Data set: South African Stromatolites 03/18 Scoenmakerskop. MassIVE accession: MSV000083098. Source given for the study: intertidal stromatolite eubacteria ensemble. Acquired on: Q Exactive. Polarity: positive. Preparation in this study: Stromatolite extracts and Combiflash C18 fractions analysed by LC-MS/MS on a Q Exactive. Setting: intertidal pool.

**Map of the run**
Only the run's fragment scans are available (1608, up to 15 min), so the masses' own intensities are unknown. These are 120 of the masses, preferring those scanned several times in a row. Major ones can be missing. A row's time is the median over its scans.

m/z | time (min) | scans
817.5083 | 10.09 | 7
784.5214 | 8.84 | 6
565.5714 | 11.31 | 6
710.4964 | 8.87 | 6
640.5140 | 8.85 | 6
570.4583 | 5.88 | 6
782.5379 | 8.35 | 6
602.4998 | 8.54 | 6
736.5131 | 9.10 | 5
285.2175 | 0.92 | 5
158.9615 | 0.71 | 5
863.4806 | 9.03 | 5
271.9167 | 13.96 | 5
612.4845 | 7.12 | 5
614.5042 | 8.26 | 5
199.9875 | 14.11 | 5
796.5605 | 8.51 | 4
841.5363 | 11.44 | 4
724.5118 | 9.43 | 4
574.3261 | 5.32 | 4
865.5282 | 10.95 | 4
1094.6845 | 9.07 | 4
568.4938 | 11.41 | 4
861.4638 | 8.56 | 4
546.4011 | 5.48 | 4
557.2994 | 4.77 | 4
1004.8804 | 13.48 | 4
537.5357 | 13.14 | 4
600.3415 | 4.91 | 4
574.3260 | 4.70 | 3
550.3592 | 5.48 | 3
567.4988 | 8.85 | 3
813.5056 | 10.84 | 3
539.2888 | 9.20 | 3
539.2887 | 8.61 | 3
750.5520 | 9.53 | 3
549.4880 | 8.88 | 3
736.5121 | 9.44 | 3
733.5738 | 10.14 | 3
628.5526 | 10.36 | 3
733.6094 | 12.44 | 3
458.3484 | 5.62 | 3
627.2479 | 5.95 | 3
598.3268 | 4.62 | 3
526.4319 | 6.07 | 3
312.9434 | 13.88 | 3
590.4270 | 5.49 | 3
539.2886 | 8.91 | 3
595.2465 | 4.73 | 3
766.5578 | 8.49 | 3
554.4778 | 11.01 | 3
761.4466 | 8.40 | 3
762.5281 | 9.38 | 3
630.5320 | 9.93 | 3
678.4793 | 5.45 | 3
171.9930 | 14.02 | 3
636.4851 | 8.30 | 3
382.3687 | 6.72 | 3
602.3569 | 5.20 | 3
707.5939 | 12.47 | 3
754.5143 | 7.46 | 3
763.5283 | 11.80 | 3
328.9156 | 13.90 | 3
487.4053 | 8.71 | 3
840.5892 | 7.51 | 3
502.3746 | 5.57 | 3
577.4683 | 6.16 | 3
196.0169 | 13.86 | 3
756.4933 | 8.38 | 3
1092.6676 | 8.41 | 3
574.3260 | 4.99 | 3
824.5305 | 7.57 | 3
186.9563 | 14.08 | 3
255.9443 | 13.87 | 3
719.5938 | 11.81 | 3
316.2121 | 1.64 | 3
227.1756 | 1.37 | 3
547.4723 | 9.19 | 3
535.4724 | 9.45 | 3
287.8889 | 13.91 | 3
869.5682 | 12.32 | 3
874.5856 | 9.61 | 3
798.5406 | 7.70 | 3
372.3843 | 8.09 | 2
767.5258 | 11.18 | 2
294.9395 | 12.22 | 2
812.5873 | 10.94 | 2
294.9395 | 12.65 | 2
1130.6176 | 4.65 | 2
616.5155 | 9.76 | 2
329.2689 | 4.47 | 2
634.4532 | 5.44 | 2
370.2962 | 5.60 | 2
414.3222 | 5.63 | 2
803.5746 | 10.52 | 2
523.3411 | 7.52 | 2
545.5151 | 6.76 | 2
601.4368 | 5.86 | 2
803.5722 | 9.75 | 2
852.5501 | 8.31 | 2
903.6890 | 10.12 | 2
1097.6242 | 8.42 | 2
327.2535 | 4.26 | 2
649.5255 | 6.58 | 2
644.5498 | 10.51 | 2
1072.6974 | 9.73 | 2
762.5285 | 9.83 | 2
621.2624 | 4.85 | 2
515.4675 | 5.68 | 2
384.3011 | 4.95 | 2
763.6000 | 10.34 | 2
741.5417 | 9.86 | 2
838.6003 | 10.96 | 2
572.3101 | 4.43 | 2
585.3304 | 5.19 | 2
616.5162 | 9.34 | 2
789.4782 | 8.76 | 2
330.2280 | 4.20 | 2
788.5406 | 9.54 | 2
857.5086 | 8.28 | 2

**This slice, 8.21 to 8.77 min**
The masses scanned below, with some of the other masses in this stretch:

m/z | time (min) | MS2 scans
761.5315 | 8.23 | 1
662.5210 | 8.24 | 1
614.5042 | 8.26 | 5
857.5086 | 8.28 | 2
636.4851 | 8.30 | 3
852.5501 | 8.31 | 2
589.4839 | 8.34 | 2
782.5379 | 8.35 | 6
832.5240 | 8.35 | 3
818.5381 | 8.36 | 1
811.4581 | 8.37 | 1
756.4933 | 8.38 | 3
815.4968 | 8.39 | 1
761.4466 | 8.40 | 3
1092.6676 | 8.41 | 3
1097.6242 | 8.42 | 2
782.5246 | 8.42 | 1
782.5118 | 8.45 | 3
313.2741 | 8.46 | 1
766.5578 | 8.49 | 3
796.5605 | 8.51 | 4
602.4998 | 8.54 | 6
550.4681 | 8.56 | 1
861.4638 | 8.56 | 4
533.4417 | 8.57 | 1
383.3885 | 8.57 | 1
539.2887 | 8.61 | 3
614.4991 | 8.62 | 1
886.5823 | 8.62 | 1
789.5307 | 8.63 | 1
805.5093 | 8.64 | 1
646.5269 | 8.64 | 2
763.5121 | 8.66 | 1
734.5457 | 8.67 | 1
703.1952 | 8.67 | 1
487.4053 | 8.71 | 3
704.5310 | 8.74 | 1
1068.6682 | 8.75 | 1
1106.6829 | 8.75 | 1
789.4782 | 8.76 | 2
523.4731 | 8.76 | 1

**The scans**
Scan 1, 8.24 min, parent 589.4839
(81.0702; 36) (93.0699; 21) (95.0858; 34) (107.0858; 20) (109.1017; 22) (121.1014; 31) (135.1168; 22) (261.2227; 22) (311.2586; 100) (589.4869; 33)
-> Ion C37H65O5+, likely [M+H]+ of C37H64O5; structure open.
Peak assignments: m/z 589.4869 C37H65O5+ (precursor); m/z 311.2586 C19H35O3+; m/z 261.2227 C18H29O+; m/z 135.1168 C10H15+; m/z 121.1014 C9H13+; m/z 109.1017 C8H13+; m/z 107.0858 C8H11+; m/z 95.0858 C7H11+; m/z 93.0699 C7H9+; m/z 81.0702 C6H9+

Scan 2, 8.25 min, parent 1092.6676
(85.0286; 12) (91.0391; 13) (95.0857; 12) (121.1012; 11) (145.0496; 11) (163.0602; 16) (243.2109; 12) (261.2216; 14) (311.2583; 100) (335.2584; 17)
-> Fragments with one fitting formula: 121.1012 C9H13+, 95.0857 C7H11+, 91.0391 C3H7O3+, 85.0286 C4H5O2+. No confident formula. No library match.

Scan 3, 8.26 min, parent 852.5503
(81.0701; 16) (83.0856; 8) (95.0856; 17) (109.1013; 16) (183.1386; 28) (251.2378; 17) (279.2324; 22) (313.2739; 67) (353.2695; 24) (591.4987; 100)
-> Fragments with one fitting formula: 109.1013 C8H13+, 95.0856 C7H11+, 83.0856 C6H11+, 81.0701 C6H9+. No confident formula. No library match.

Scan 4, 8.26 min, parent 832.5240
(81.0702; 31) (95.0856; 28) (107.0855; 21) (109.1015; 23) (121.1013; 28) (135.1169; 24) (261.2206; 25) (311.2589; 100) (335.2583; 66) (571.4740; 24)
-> Level 3: SQDG 16:1_18:3 | C43H74O12S | [M+NH4]+.
Peak assignments: m/z 335.2583 C21H35O3+; m/z 311.2589 C19H35O3+; m/z 261.2206 C18H29O+; m/z 135.1169 C10H15+; m/z 121.1013 C9H13+; m/z 109.1015 C8H13+; m/z 107.0855 C8H11+; m/z 95.0856 C7H11+; m/z 81.0702 C6H9+

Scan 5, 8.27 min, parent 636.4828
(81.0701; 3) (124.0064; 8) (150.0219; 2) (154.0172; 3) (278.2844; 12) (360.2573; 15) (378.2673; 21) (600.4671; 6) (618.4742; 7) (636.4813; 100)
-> Neutral losses: H2O to 618.4742. Fragments with one fitting formula: 81.0701 C6H9+. No confident formula. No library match.

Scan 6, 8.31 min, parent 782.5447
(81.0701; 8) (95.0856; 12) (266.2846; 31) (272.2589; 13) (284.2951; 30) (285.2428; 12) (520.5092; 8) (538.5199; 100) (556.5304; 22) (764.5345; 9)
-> Fragments with one fitting formula: 95.0856 C7H11+, 81.0701 C6H9+. No confident formula. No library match.

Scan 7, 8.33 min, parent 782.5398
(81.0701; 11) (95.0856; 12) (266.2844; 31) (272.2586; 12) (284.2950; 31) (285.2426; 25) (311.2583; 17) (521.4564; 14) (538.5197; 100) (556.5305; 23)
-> Fragments with one fitting formula: 95.0856 C7H11+, 81.0701 C6H9+. No confident formula. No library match.

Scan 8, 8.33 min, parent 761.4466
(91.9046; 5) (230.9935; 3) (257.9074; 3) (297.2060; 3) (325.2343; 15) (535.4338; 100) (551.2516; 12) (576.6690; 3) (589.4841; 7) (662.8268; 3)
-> Probably SQDG 28:0, C37H70O12S, as [M+Na]+.
Peak assignments: m/z 325.2343 C17H34NaO4+

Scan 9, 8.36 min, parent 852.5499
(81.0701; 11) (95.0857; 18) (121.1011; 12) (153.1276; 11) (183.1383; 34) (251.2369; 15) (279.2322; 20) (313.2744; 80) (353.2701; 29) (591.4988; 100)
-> Fragments with one fitting formula: 153.1276 C10H17O+, 121.1011 C9H13+, 95.0857 C7H11+, 81.0701 C6H9+. No confident formula. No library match.

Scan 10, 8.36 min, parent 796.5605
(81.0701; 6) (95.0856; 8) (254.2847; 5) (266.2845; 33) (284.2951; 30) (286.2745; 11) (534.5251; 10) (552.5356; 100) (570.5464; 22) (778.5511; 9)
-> Fragments with one fitting formula: 95.0856 C7H11+, 81.0701 C6H9+. No confident formula. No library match.

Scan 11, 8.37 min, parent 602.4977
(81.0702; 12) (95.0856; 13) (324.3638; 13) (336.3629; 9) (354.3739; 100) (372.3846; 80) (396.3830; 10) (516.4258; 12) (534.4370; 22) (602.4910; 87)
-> Neutral losses: C5H8 to 534.4370. Formula candidates: C38H68NO2S+, score 0.60; C34H68NO7+, score 0.40. If right, neutral C38H67NO2S, [M+H]+. If C38H68NO2S+: fragments: 534.4370 C33H60NO2S+, 516.4258 C33H58NOS+, 396.3830 C25H50NO2+, 372.3846 C23H50NO2+, 354.3739 C23H48NO+, 336.3629 C23H46N+, 324.3638 C22H46N+, 95.0856 C7H11+, 81.0702 C6H9+. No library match.

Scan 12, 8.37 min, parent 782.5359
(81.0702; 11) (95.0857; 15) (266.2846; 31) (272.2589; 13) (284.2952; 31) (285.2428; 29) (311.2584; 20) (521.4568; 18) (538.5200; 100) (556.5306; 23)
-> Fragments with one fitting formula: 95.0857 C7H11+, 81.0702 C6H9+. No confident formula. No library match.

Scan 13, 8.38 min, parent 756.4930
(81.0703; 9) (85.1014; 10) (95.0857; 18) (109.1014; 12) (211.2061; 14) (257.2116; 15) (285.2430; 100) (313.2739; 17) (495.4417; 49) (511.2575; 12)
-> Elutes with scan 8, and together they fit one molecule, C37H70O12S, as [M+Na]+ there and [M+NH4]+ here. [M+NH4]+ of SQDG 14:0_14:0, C37H70O12S (rule-based lipid annotation).
Peak assignments: m/z 511.2575 C23H43O10S+; m/z 495.4417 C31H59O4+; m/z 313.2739 C19H37O3+; m/z 285.2430 C17H33O3+; m/z 257.2116 C15H29O3+; m/z 211.2061 C14H27O+; m/z 109.1014 C8H13+; m/z 95.0857 C7H11+; m/z 85.1014 C6H13+; m/z 81.0703 C6H9+

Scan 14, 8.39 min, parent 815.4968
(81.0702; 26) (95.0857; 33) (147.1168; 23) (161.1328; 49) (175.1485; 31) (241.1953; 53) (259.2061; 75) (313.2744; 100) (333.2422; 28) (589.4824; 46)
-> Appears at about the same time as scan 4, and the two masses fit one molecule, C43H74O12S, as [M+NH4]+ there and [M+H]+ here. Without that clue: Fragments with one fitting formula: 161.1328 C12H17+, 147.1168 C11H15+, 95.0857 C7H11+, 81.0702 C6H9+. No confident formula. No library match.

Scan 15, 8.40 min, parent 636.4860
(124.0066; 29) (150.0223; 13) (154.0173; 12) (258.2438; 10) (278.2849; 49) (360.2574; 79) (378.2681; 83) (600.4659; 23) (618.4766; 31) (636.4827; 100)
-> Neutral losses: H2O to 618.4766, 2 H2O to 600.4659. Formula candidates: C34H70NO7S+, score 0.76. If right, neutral C34H69NO7S, [M+H]+. If C34H70NO7S+: fragments: 618.4766 C34H68NO6S+, 600.4659 C34H66NO5S+, 378.2681 C19H40NO4S+, 360.2574 C19H38NO3S+, 278.2849 C19H36N+, 258.2438 C15H32NO2+, 154.0173 C3H8NO4S+, 150.0223 C4H8NO3S+, 124.0066 C2H6NO3S+. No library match.

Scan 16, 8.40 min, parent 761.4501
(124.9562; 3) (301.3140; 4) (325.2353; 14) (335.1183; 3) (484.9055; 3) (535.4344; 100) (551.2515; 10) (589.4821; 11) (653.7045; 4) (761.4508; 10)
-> Probably SQDG 28:0, C37H70O12S, as [M+Na]+.
Peak assignments: m/z 761.4508 C37H70NaO12S+ (precursor); m/z 589.4821 C35H66NaO5+; m/z 325.2353 C17H34NaO4+

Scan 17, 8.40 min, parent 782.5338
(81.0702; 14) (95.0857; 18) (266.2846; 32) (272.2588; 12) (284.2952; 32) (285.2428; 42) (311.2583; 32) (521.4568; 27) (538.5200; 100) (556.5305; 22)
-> Fragments with one fitting formula: 95.0857 C7H11+, 81.0702 C6H9+. No confident formula. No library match.

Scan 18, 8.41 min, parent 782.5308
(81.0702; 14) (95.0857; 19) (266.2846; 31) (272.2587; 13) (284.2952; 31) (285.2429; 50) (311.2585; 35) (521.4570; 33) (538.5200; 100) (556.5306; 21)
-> Fragments with one fitting formula: 95.0857 C7H11+, 81.0702 C6H9+. No confident formula. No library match.

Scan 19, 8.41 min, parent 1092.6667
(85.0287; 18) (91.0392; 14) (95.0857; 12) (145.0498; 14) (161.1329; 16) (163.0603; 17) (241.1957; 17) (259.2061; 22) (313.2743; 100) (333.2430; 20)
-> Fragments with one fitting formula: 161.1329 C12H17+, 145.0498 C6H9O4+, 95.0857 C7H11+, 91.0392 C3H7O3+, 85.0287 C4H5O2+. No confident formula. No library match.

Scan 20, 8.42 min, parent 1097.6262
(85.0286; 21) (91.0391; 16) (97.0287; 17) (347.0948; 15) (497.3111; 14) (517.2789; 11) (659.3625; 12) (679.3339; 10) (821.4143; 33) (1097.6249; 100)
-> Fragments with one fitting formula: 97.0287 C5H5O2+, 91.0391 C3H7O3+, 85.0286 C4H5O2+. No confident formula. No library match.

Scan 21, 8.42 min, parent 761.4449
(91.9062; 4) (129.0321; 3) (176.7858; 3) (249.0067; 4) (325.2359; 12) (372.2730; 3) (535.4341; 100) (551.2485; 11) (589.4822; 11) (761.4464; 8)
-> Probably SQDG 28:0, C37H70O12S, as [M+Na]+.
Peak assignments: m/z 761.4464 C37H70NaO12S+ (precursor); m/z 589.4822 C35H66NaO5+; m/z 551.2485 C23H44NaO11S+; m/z 325.2359 C17H34NaO4+

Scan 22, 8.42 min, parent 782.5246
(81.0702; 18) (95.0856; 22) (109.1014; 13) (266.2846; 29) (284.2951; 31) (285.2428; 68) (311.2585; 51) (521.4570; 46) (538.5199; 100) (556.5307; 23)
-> Fragments with one fitting formula: 109.1014 C8H13+, 95.0856 C7H11+, 81.0702 C6H9+. No confident formula. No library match.

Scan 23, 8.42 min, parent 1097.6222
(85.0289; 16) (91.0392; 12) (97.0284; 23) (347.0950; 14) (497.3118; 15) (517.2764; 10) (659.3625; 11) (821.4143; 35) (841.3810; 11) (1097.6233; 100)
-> Fragments with one fitting formula: 97.0284 C5H5O2+, 91.0392 C3H7O3+, 85.0289 C4H5O2+. No confident formula. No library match.

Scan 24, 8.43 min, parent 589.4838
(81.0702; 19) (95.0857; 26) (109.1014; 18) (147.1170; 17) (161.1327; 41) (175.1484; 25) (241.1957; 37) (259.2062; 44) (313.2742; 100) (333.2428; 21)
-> Ion formula C37H65O5+; adduct and structure open.
Peak assignments: m/z 333.2428 C21H33O3+; m/z 313.2742 C19H37O3+; m/z 259.2062 C18H27O+; m/z 241.1957 C18H25+; m/z 175.1484 C13H19+; m/z 161.1327 C12H17+; m/z 147.1170 C11H15+; m/z 109.1014 C8H13+; m/z 95.0857 C7H11+; m/z 81.0702 C6H9+

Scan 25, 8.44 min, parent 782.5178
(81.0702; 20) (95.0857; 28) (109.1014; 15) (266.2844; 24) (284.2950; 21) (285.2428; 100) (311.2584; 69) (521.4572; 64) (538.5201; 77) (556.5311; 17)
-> Fragments with one fitting formula: 109.1014 C8H13+, 95.0857 C7H11+, 81.0702 C6H9+. No confident formula. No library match.

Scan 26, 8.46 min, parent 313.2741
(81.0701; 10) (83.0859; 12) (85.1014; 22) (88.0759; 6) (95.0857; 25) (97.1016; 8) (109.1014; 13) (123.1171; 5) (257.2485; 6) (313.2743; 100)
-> Probably MG 16:0, C19H38O4, as [M+H-H2O]+.
Peak assignments: m/z 313.2743 C19H37O3+ (precursor); m/z 257.2485 C16H33O2+ (loss of C3H4O); m/z 123.1171 C9H15+; m/z 109.1014 C8H13+; m/z 97.1016 C7H13+; m/z 95.0857 C7H11+; m/z 85.1014 C6H13+; m/z 83.0859 C6H11+; m/z 81.0701 C6H9+

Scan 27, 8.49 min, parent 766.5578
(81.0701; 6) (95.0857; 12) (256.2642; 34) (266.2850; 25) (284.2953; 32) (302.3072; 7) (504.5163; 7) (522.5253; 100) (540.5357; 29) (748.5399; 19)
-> Best ion formula, uncertain: C40H81NO10P+. This scan alone may not settle the call.
Peak assignments: m/z 540.5357 C34H70NO3+; m/z 522.5253 C34H68NO2+; m/z 504.5163 C34H66NO+; m/z 302.3072 C18H40NO2+; m/z 284.2953 C18H38NO+; m/z 266.2850 C18H36N+; m/z 256.2642 C16H34NO+; m/z 95.0857 C7H11+; m/z 81.0701 C6H9+

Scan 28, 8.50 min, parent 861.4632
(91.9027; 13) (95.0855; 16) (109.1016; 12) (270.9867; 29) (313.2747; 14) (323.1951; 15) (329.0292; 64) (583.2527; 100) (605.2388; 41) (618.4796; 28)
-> Fragments with one fitting formula: 109.1016 C8H13+, 95.0855 C7H11+. No confident formula. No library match.

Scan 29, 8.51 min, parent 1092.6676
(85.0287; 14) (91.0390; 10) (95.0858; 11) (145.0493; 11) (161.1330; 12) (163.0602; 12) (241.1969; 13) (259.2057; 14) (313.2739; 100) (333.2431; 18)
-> Fragments with one fitting formula: 161.1330 C12H17+, 95.0858 C7H11+, 91.0390 C3H7O3+, 85.0287 C4H5O2+. No confident formula. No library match.

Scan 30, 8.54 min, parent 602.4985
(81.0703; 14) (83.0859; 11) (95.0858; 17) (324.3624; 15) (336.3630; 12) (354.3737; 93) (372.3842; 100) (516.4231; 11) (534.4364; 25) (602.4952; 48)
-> Best ion formula, uncertain: C34H68NO7+.
Peak assignments: m/z 602.4952 C34H68NO7+ (precursor); m/z 534.4364 C29H60NO7+ (loss of C5H8); m/z 372.3842 C23H50NO2+; m/z 354.3737 C23H48NO+; m/z 336.3630 C23H46N+; m/z 324.3624 C22H46N+; m/z 95.0858 C7H11+; m/z 83.0859 C6H11+; m/z 81.0703 C6H9+

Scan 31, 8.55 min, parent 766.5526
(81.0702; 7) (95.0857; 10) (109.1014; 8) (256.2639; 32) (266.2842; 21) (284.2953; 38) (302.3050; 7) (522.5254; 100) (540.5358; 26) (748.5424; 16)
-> Neutral losses: H2O to 748.5424. Fragments with one fitting formula: 109.1014 C8H13+, 95.0857 C7H11+, 81.0702 C6H9+. No confident formula. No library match.

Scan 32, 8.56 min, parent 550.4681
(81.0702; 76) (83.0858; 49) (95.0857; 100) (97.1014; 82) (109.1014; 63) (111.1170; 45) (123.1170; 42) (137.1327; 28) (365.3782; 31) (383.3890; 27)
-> Ion C30H64NO7+, likely [M+NH4]+ of C30H60O7; structure open. Likely class: Fatty Acyls.
Peak assignments: m/z 383.3890 C25H51O2+; m/z 137.1327 C10H17+; m/z 123.1170 C9H15+; m/z 111.1170 C8H15+; m/z 109.1014 C8H13+; m/z 97.1014 C7H13+; m/z 95.0857 C7H11+; m/z 83.0858 C6H11+; m/z 81.0702 C6H9+

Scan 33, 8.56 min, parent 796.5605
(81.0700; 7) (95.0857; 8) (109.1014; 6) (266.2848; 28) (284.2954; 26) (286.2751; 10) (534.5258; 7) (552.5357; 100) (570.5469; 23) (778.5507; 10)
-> Neutral losses: H2O to 778.5507. Fragments with one fitting formula: 109.1014 C8H13+, 95.0857 C7H11+, 81.0700 C6H9+. No confident formula. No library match.

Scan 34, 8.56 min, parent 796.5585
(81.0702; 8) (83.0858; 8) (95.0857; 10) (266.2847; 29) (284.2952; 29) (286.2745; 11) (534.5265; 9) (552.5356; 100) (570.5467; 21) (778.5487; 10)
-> Neutral losses: H2O to 778.5487. Fragments with one fitting formula: 95.0857 C7H11+, 83.0858 C6H11+, 81.0702 C6H9+. No confident formula. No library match.

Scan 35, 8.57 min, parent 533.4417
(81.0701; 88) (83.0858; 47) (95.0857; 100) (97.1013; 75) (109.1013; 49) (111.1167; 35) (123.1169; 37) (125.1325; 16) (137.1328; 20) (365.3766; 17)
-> Elutes with scan 32, and together they fit one molecule, C30H60O7, as [M+NH4]+ there and [M+H]+ here. The ion is then C30H61O7+.
Peak assignments: m/z 365.3766 C25H49O+; m/z 137.1328 C10H17+; m/z 125.1325 C9H17+; m/z 123.1169 C9H15+; m/z 111.1167 C8H15+; m/z 109.1013 C8H13+; m/z 97.1013 C7H13+; m/z 95.0857 C7H11+; m/z 83.0858 C6H11+; m/z 81.0701 C6H9+

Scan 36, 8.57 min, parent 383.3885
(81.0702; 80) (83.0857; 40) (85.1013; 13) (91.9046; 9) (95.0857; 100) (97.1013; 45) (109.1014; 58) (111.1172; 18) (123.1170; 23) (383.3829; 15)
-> Ion formula C25H51O2+; adduct and structure open.
Peak assignments: m/z 123.1170 C9H15+; m/z 111.1172 C8H15+; m/z 109.1014 C8H13+; m/z 97.1013 C7H13+; m/z 95.0857 C7H11+; m/z 85.1013 C6H13+; m/z 83.0857 C6H11+; m/z 81.0702 C6H9+

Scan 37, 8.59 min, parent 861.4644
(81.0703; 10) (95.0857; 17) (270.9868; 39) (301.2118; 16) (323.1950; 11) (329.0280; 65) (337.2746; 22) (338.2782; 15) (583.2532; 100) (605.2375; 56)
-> Fragments with one fitting formula: 95.0857 C7H11+, 81.0703 C6H9+. No confident formula. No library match.

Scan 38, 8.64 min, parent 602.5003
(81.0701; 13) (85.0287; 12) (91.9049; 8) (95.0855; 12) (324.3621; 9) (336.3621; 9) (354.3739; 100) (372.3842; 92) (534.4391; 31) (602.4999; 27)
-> Best ion formula, uncertain: C34H68NO7+.
Peak assignments: m/z 602.4999 C34H68NO7+ (precursor); m/z 534.4391 C29H60NO7+ (loss of C5H8); m/z 372.3842 C23H50NO2+; m/z 354.3739 C23H48NO+; m/z 336.3621 C23H46N+; m/z 324.3621 C22H46N+; m/z 95.0855 C7H11+; m/z 85.0287 C4H5O2+; m/z 81.0701 C6H9+

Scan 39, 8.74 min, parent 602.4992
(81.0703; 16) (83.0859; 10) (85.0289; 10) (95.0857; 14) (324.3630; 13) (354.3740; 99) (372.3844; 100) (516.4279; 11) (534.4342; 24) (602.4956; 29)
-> Best ion formula, uncertain: C34H68NO7+.
Peak assignments: m/z 602.4956 C34H68NO7+ (precursor); m/z 516.4279 C29H58NO6+ (loss of C5H10O); m/z 372.3844 C23H50NO2+; m/z 354.3740 C23H48NO+; m/z 324.3630 C22H46N+; m/z 95.0857 C7H11+; m/z 85.0289 C4H5O2+; m/z 83.0859 C6H11+; m/z 81.0703 C6H9+

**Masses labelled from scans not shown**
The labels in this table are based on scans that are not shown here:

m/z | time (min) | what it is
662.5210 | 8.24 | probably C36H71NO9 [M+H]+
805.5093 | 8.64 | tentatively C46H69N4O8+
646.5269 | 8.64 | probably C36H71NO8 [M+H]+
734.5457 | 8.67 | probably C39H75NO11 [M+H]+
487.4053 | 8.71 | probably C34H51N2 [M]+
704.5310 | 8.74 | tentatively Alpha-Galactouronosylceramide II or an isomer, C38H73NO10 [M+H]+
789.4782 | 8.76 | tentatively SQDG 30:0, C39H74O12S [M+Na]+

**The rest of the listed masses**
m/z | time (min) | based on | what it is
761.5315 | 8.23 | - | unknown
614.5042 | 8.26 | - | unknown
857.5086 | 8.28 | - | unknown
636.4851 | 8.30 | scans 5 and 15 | unknown
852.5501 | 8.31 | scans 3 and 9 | unknown
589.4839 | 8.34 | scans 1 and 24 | probably C37H64O5 [M+H]+
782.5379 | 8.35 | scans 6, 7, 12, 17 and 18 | unknown
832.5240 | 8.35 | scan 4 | SQDG 16:1_18:3, C43H74O12S [M+NH4]+
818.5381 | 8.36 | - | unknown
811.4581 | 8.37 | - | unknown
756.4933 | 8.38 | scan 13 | SQDG 14:0_14:0, C37H70O12S [M+NH4]+
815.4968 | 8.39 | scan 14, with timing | probably [M+H]+ of the molecule that gives 832.5240 (SQDG 16:1_18:3)
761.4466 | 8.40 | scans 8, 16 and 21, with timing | probably [M+Na]+ of the molecule that gives 756.4933 (SQDG 14:0_14:0)
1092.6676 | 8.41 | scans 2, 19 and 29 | unknown
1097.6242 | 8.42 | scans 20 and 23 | unknown
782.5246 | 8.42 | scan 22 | unknown
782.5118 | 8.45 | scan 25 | unknown
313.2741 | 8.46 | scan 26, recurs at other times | likely MG 16:0, C19H38O4 [M+H-H2O]+ (perhaps background, or a peak's tail)
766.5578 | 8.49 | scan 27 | tentatively C40H81NO10P+
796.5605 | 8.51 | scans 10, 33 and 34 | unknown
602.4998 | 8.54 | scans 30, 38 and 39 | tentatively C34H68NO7+
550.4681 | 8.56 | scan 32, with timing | probably [M+NH4]+ of the molecule that gives 533.4417 (C30H60O7)
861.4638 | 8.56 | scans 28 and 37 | unknown
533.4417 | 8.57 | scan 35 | probably C30H60O7 [M+H]+
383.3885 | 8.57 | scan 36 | C25H51O2+
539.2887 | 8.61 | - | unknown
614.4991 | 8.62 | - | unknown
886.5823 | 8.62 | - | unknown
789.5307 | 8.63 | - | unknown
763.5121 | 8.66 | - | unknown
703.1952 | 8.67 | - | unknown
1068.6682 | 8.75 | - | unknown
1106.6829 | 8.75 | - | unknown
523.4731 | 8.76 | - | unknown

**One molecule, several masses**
- At 8.35 min, 2 masses probably come from one molecule, SQDG 16:1_18:3 (C43H74O12S): 832.5240 [M+NH4]+ and 815.4968 [M+H]+.
- At 8.38 min, 2 masses probably come from one molecule, SQDG 14:0_14:0 (C37H70O12S): 756.4933 [M+NH4]+ and 761.4466 [M+Na]+.
- At 8.57 min, 2 masses probably come from one molecule, C30H60O7: 533.4417 [M+H]+ and 550.4681 [M+NH4]+.